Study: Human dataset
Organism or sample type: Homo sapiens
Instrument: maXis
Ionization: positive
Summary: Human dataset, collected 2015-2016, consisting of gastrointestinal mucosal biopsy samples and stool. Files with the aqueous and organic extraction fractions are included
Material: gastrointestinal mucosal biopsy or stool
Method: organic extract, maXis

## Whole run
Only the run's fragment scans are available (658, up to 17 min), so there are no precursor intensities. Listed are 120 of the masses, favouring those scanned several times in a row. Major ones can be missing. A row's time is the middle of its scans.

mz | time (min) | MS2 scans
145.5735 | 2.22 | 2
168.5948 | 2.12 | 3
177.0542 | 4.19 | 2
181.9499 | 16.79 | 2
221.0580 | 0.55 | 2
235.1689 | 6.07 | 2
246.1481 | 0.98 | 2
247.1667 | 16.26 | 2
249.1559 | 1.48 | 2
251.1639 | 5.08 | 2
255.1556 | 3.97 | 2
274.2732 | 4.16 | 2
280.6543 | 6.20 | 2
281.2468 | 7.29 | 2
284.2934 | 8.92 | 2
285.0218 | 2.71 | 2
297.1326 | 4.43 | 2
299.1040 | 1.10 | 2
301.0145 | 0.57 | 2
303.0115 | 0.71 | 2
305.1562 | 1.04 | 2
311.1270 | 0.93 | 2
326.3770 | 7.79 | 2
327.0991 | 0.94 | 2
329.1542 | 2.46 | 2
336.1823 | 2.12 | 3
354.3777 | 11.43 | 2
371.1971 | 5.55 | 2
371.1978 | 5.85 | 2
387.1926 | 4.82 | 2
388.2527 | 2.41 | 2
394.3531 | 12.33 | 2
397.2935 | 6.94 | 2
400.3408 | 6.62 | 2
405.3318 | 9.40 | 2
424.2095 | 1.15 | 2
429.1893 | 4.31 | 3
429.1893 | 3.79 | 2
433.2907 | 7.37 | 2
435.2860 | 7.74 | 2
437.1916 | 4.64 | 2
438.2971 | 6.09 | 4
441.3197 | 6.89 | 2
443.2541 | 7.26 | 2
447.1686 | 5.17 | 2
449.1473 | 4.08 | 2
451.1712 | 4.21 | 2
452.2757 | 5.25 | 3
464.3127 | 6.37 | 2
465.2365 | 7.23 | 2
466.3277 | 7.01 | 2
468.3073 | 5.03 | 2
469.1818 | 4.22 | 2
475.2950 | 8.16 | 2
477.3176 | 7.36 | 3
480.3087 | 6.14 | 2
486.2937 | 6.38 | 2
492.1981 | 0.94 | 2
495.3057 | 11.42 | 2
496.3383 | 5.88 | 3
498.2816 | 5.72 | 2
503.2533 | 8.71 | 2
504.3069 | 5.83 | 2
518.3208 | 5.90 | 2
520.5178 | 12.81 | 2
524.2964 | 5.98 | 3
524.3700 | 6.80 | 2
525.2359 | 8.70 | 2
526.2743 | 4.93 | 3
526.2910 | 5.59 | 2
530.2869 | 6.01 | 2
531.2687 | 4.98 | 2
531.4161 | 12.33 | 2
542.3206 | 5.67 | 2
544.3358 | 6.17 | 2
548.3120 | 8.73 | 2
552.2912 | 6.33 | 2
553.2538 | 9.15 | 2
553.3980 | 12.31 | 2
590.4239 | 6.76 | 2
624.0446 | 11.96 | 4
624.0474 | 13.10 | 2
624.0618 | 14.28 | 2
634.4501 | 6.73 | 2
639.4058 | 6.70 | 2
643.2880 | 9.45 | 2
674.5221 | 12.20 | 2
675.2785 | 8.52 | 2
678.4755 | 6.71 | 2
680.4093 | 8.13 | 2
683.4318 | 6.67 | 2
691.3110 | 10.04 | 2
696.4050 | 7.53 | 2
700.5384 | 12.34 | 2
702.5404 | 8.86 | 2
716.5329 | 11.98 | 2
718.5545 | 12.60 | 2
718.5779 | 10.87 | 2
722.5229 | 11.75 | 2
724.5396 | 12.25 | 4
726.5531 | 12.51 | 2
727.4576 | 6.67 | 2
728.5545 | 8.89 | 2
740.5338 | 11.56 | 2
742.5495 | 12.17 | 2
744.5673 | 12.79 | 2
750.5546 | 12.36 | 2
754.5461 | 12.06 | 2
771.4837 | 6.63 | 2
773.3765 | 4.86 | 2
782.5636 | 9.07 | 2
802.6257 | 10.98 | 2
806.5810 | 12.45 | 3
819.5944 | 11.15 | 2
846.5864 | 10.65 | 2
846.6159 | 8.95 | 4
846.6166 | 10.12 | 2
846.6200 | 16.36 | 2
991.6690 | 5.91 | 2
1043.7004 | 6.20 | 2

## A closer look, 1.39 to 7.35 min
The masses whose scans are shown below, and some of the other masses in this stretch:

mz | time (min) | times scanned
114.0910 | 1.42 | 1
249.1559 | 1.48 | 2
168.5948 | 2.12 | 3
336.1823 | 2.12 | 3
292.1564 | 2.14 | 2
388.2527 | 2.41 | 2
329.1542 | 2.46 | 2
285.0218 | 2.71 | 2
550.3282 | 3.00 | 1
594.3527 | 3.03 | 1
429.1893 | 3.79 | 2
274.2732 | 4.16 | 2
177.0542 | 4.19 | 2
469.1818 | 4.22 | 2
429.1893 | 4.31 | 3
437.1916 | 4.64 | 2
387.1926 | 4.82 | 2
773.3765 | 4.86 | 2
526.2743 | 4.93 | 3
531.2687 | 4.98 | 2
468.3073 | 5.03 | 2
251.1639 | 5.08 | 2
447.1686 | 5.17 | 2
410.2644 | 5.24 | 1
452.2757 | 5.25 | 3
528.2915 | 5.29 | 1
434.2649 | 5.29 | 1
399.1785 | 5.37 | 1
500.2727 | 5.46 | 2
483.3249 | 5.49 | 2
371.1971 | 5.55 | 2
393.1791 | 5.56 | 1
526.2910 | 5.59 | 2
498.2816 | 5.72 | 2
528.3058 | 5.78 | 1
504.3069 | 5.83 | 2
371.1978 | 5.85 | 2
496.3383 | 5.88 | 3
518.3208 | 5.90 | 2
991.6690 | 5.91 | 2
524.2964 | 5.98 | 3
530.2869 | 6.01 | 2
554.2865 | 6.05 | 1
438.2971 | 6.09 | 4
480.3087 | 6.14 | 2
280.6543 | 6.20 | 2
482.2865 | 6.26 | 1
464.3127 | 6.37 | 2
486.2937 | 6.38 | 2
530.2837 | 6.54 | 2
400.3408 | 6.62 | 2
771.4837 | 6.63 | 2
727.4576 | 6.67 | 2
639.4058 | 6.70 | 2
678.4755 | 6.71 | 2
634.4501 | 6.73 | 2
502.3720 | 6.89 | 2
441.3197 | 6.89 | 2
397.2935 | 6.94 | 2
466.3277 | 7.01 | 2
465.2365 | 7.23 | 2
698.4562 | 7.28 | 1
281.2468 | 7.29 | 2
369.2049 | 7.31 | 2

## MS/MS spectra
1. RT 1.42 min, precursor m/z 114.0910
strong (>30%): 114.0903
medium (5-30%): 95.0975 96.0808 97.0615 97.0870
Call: Ion C6H12NO+, likely [M+H]+ of C6H11NO; structure open.
Annotated peaks:
- 96.0808 C6H10N+ loss of H2O
- 114.0903 C6H12NO+ precursor

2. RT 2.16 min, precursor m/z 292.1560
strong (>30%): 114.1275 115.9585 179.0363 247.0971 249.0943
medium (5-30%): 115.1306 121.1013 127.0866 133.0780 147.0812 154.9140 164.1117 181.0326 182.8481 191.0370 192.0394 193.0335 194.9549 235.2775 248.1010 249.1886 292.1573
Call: Ion C16H23ClN3+, likely [M+H]+ of C16H22ClN3; structure open.
Possible structures for C16H22ClN3 [M+H]+ (probability):
- Desethylchloroquine, CCNCCCC(C)Nc1ccnc2cc(Cl)ccc12, p=0.47
- CC(CCCN(C)C)Nc1ccnc2cc(Cl)ccc12, p=0.03
- none of these, p=0.50
Annotated peaks:
- 114.1275 C7H16N+
- 121.1013 C9H13+
- 133.0780 C7H14Cl+
- 179.0363 C9H8ClN2+
- 191.0370 C10H8ClN2+
- 247.0971 C14H16ClN2+ loss of C2H7N
- 292.1573 C16H23ClN3+ precursor

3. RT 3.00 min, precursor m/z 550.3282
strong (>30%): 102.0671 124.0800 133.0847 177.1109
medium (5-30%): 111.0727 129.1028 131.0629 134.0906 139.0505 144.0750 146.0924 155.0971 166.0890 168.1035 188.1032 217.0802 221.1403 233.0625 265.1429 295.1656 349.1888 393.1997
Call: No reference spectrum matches. No formula scored well. By mass alone: 144.0750 C5H10N3O2+, 129.1028 C6H13N2O+.

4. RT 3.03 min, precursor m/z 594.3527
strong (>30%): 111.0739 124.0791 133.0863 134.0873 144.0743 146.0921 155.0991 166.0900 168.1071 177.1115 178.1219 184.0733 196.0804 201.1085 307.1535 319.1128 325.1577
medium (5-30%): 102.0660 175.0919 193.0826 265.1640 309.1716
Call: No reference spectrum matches. No formula scored well.

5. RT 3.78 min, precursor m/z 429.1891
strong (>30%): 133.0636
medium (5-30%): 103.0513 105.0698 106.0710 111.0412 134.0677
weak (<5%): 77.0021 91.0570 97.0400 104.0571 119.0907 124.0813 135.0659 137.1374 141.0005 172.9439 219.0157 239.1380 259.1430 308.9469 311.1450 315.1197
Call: Ion formula C24H29O7+; adduct and structure open.
Annotated peaks:
- 105.0698 C8H9+
- 133.0636 C9H9O+

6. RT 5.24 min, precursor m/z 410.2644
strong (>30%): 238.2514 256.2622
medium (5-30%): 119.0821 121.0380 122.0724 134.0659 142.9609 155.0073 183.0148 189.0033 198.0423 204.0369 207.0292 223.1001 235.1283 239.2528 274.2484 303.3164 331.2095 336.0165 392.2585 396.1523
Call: Probably LPE O-14:1, C19H40NO6P, as [M+H]+. A better scan would help confirm this.
Annotated peaks:
- 238.2514 C16H32N+
- 256.2622 C16H34NO+

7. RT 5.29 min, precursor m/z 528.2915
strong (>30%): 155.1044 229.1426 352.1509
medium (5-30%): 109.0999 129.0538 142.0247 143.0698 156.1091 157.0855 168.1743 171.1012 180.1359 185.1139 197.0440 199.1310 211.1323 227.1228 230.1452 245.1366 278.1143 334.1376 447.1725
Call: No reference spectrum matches. Tentative formulas, best first: C28H43NNaO7+ 0.10. By mass alone: 168.1743 C11H22N+.

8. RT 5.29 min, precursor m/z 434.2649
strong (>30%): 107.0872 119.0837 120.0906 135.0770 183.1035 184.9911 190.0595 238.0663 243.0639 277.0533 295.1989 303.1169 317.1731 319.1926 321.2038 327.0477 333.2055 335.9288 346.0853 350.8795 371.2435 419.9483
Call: Ion formula C21H41NO6P+; adduct and structure open. This ion alone may not settle the call. Some main peaks are unassigned, so the spectrum may be mixed.

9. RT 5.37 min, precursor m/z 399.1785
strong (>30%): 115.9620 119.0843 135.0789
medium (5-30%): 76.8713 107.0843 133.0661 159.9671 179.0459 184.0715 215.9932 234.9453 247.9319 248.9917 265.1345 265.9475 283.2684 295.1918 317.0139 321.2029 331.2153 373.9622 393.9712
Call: Ion formula C23H27O6+; adduct and structure open. A better scan would help confirm this. Some main peaks are unassigned, so the spectrum may be mixed.

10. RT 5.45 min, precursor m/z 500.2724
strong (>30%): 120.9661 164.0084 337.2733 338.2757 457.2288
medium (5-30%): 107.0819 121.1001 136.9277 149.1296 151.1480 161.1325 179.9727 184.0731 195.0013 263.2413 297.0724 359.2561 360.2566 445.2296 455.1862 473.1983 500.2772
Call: Best ion formula, uncertain: C23H44NNaO7P+.
Annotated peaks:
- 121.1001 C9H13+
- 151.1480 C11H19+
- 161.1325 C12H17+
- 164.0084 C2H8NNaO4P+
- 195.0013 C3H9NaO6P+
- 359.2561 C21H36NaO3+
- 445.2296 C20H39NaO7P+ loss of C3H5N
- 457.2288 C21H39NaO7P+ loss of C2H5N
- 500.2772 C23H44NNaO7P+ precursor

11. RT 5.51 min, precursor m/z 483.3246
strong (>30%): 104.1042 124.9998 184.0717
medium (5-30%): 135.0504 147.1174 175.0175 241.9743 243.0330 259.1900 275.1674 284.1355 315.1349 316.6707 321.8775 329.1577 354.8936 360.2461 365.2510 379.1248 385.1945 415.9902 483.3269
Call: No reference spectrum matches. No formula scored well. By mass alone: 147.1174 C11H15+.

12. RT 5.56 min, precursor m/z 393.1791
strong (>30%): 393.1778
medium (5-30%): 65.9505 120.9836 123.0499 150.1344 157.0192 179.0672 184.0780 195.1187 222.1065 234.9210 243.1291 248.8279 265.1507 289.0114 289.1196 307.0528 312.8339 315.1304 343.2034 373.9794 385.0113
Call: Best ion formula, uncertain: C19H31NaO5P+. This ion alone may not settle the call. Some main peaks are unassigned, so the spectrum may be mixed.

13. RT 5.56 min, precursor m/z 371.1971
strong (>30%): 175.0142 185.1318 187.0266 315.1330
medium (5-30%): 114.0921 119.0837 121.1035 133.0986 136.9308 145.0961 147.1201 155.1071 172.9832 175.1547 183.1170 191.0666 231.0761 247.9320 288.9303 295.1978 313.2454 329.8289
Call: Best ion formula, uncertain: C19H32O5P+. A better scan would help confirm this. Some main peaks are unassigned, so the spectrum may be mixed.

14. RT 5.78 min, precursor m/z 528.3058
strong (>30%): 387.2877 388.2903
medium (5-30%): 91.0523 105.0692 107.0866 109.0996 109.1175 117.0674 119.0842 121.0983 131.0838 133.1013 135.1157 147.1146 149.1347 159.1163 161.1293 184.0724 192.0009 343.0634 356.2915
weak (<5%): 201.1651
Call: Ion formula C27H47NO7P+; adduct and structure open.
Annotated peaks:
- 105.0692 C8H9+
- 109.0996 C8H13+
- 119.0842 C9H11+
- 131.0838 C10H11+
- 133.1013 C10H13+
- 135.1157 C10H15+
- 159.1163 C12H15+
- 387.2877 C25H39O3+

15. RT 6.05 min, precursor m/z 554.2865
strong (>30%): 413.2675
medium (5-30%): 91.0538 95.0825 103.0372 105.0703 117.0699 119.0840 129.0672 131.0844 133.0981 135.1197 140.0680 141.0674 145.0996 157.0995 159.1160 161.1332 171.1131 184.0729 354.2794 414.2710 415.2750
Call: C28H45NO8P+ fits the precursor's mass; [M+H]+ of C28H44NO8P. Structure not assigned.
Annotated peaks:
- 91.0538 C7H7+
- 105.0703 C8H9+
- 117.0699 C9H9+
- 119.0840 C9H11+
- 131.0844 C10H11+
- 141.0674 C4H14O3P+
- 145.0996 C11H13+
- 157.0995 C12H13+
- 159.1160 C12H15+
- 161.1332 C12H17+
- 354.2794 C24H36NO+
- 413.2675 C26H37O4+

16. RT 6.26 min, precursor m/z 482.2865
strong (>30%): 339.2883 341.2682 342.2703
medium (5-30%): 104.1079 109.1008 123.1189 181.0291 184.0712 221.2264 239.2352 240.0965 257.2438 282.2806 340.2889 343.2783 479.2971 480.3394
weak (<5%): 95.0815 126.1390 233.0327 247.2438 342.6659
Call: Ion formula C22H45NO8P+; adduct and structure open.
Annotated peaks:
- 104.1079 C5H14NO+
- 109.1008 C8H13+
- 221.2264 C16H29+
- 239.2352 C16H31O+
- 282.2806 C18H36NO+
- 339.2883 C21H39O3+
- 341.2682 C20H37O4+

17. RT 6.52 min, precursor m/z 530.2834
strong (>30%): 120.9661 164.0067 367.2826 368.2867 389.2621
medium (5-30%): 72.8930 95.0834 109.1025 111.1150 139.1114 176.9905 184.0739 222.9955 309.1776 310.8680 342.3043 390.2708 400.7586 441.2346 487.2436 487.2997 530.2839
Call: Ion formula C24H46NNaO8P+; adduct and structure open.
Annotated peaks:
- 139.1114 C9H15O+
- 164.0067 C2H8NNaO4P+
- 389.2621 C22H38NaO4+
- 390.2708 C18H42NNaO4P+
- 441.2346 C21H39NaO6P+ loss of C3H7NO2
- 487.2436 C22H41NaO8P+ loss of C2H5N
- 530.2839 C24H46NNaO8P+ precursor

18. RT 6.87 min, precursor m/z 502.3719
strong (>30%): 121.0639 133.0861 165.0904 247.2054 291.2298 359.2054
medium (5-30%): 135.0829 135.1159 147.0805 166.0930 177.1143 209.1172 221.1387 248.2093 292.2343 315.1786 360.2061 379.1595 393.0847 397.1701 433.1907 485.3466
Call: Ion C27H52NO7+, likely [M+NH4]+ of C27H48O7; structure open. Class: Benzene and substituted derivatives.
Possible structures for C27H48O7 [M+NH4]+ (probability):
- CCCCCCC(C)(C)c1ccc(OCCOCCOCCOCCOCCOCCO)cc1, p=0.24
- CCCCCCCCCc1ccc(OCCOCCOCCOCCOCCOCCO)cc1, p=0.22
- CCCCCCCCCc1ccccc1OCCOCCOCCOCCOCCOCCO, p=0.04
- none of these, p=0.50
Annotated peaks:
- 121.0639 C8H9O+
- 135.1159 C10H15+
- 147.0805 C10H11O+
- 165.0904 C10H13O2+
- 209.1172 C12H17O3+
- 247.2054 C17H27O+
- 315.1786 C16H27O6+
- 359.2054 C18H31O7+
- 485.3466 C27H49O7+ loss of NH3

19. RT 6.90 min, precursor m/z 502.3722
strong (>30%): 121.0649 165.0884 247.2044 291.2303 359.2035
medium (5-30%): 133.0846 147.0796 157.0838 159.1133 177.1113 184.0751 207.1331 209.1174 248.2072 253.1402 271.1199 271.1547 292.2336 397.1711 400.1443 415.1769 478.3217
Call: Ion C27H52NO7+, likely [M+NH4]+ of C27H48O7; structure open.
Possible structures for C27H48O7 [M+NH4]+ (probability):
- CCCCCCC(C)(C)c1ccc(OCCOCCOCCOCCOCCOCCO)cc1, p=0.24
- CCCCCCCCCc1ccc(OCCOCCOCCOCCOCCOCCO)cc1, p=0.22
- CCCCCCCCCc1ccccc1OCCOCCOCCOCCOCCOCCO, p=0.04
- none of these, p=0.50
Annotated peaks:
- 121.0649 C8H9O+
- 147.0796 C10H11O+
- 209.1174 C12H17O3+
- 247.2044 C17H27O+
- 271.1547 C14H23O5+
- 359.2035 C18H31O7+

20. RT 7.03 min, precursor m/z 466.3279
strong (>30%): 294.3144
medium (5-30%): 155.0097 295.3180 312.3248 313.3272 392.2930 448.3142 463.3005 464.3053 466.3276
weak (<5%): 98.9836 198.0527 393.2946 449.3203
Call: Ion C23H49NO6P+, likely [M+H]+ of C23H48NO6P; structure open.
Possible structures for C23H48NO6P [M+H]+ (probability):
- CCCCCCCCC=CCCCCCCCCNCCOP(=O)(O)OCC(O)CO (in silico), p=0.09
- none of these, p=0.91
Annotated peaks:
- 98.9836 H4O4P+
- 155.0097 C3H8O5P+
- 294.3144 C20H40N+
- 312.3248 C20H42NO+
- 392.2930 C20H43NO4P+ loss of C3H6O2
- 448.3142 C23H47NO5P+ loss of H2O
- 466.3276 C23H49NO6P+ precursor

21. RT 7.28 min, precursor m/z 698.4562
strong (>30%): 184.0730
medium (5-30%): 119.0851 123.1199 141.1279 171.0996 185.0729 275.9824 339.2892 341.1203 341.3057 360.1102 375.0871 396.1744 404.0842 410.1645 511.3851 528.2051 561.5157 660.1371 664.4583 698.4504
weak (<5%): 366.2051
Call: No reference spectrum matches. No formula scored well. By mass alone: 141.1279 C9H17O+, 119.0851 C9H11+.

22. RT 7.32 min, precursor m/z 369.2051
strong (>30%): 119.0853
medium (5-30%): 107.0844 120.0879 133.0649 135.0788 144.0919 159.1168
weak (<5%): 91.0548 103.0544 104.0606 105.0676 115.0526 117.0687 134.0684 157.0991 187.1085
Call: Ion formula C23H29O4+; adduct and structure open.
Possible structures for C23H28O4 [M+H]+ (probability):
- Cc1ccc(C2OCC3(CO2)COC(c2ccc(C)cc2C)OC3)c(C)c1, p=0.06
- Cc1cc(C)cc(C2OCC3(CO2)COC(c2cc(C)cc(C)c2)OC3)c1, p=0.05
- Cc1ccc(C2OCC3(CO2)COC(c2ccc(C)c(C)c2)OC3)cc1C (in silico), p=0.05
- Cc1ccc(C)c(C2OCC3(CO2)COC(c2cc(C)ccc2C)OC3)c1, p=0.04
- Cc1cccc(C)c1C1OCC2(CO1)COC(c1c(C)cccc1C)OC2, p=0.03
- none of these, p=0.77
Annotated peaks:
- 91.0548 C7H7+
- 107.0844 C8H11+
- 117.0687 C9H9+
- 119.0853 C9H11+
- 133.0649 C9H9O+
- 135.0788 C9H11O+
- 159.1168 C12H15+

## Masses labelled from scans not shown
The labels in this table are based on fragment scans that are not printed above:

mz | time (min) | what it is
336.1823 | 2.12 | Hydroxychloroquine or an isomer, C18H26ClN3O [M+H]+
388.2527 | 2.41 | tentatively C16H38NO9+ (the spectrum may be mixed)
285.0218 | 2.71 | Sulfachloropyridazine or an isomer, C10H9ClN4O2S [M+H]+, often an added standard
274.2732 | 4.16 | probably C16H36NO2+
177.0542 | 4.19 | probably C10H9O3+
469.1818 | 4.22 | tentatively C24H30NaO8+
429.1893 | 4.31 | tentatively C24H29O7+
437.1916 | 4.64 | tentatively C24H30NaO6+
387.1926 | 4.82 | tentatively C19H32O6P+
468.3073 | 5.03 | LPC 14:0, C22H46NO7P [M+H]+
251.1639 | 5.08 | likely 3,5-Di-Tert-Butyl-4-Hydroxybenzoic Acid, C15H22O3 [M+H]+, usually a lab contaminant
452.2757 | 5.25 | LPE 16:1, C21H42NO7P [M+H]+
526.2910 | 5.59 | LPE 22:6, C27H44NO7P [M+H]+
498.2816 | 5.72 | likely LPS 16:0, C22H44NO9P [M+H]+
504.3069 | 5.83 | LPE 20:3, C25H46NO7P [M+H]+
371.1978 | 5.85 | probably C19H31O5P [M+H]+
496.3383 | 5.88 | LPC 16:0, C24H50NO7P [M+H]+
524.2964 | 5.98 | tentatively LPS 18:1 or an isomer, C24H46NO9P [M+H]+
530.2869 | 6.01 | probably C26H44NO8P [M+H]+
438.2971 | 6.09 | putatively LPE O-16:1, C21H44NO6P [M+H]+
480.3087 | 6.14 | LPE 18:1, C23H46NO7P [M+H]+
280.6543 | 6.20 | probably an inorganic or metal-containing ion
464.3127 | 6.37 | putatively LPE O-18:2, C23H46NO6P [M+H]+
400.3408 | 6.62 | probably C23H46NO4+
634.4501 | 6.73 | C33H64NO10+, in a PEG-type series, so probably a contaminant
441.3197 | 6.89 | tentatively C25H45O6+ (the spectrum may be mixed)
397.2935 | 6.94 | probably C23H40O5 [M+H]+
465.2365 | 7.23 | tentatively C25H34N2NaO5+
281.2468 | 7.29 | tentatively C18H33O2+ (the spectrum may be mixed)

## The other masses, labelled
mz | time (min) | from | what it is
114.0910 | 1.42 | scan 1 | probably C6H11NO [M+H]+
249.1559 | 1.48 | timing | probably [2M+Na]+ of the molecule that gives 114.0910 (C6H11NO)
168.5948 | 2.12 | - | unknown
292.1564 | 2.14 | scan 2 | probably C16H22ClN3 [M+H]+
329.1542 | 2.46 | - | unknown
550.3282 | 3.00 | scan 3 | unknown
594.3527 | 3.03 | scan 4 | unknown
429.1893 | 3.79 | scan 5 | C24H29O7+
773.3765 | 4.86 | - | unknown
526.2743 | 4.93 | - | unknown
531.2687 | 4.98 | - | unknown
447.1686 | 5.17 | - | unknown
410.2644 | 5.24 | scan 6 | likely LPE O-14:1, C19H40NO6P [M+H]+
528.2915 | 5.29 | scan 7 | unknown
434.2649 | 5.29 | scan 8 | probably C21H41NO6P+ (the spectrum may be mixed)
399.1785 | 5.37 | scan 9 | probably C23H27O6+ (the spectrum may be mixed)
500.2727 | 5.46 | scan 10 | tentatively C23H44NNaO7P+
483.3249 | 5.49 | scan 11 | unknown
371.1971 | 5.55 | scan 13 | tentatively C19H32O5P+ (the spectrum may be mixed)
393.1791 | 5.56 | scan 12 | tentatively C19H31NaO5P+ (the spectrum may be mixed)
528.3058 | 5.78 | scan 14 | C27H47NO7P+
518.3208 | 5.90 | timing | probably [M+Na]+ of the molecule that gives 496.3383 (LPC 16:0)
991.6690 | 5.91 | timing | probably [2M+H]+ of the molecule that gives 496.3383 (LPC 16:0)
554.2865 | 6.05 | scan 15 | probably C28H44NO8P [M+H]+
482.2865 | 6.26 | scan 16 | C22H45NO8P+
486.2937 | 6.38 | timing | probably [M+Na]+ of the molecule that gives 464.3127 (putatively LPE O-18:2)
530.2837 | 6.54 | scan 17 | C24H46NNaO8P+
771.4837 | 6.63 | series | probably an ethoxylated polymer, in a series with steps of C2H4O
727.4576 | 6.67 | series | probably an ethoxylated polymer, in a series with steps of C2H4O
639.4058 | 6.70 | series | probably an ethoxylated polymer, in a series with steps of C2H4O
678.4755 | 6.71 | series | probably an ethoxylated polymer, in a series with steps of C2H4O
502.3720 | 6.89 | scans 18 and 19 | probably C27H48O7 [M+NH4]+, in a PEG-type series, so probably a contaminant
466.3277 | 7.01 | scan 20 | probably C23H48NO6P [M+H]+
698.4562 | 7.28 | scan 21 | unknown
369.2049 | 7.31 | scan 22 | C23H29O4+

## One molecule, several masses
- At 1.42 min, 2 masses probably come from one molecule, C6H11NO: 114.0910 [M+H]+ and 249.1559 [2M+Na]+.
- At 5.88 min, 3 masses probably come from one molecule, LPC 16:0 (C24H50NO7P): 496.3383 [M+H]+, 518.3208 [M+Na]+ and 991.6690 [2M+H]+.
- At 6.37 min, 2 masses probably come from one molecule, putatively LPE O-18:2 (C23H46NO6P): 464.3127 [M+H]+ and 486.2937 [M+Na]+.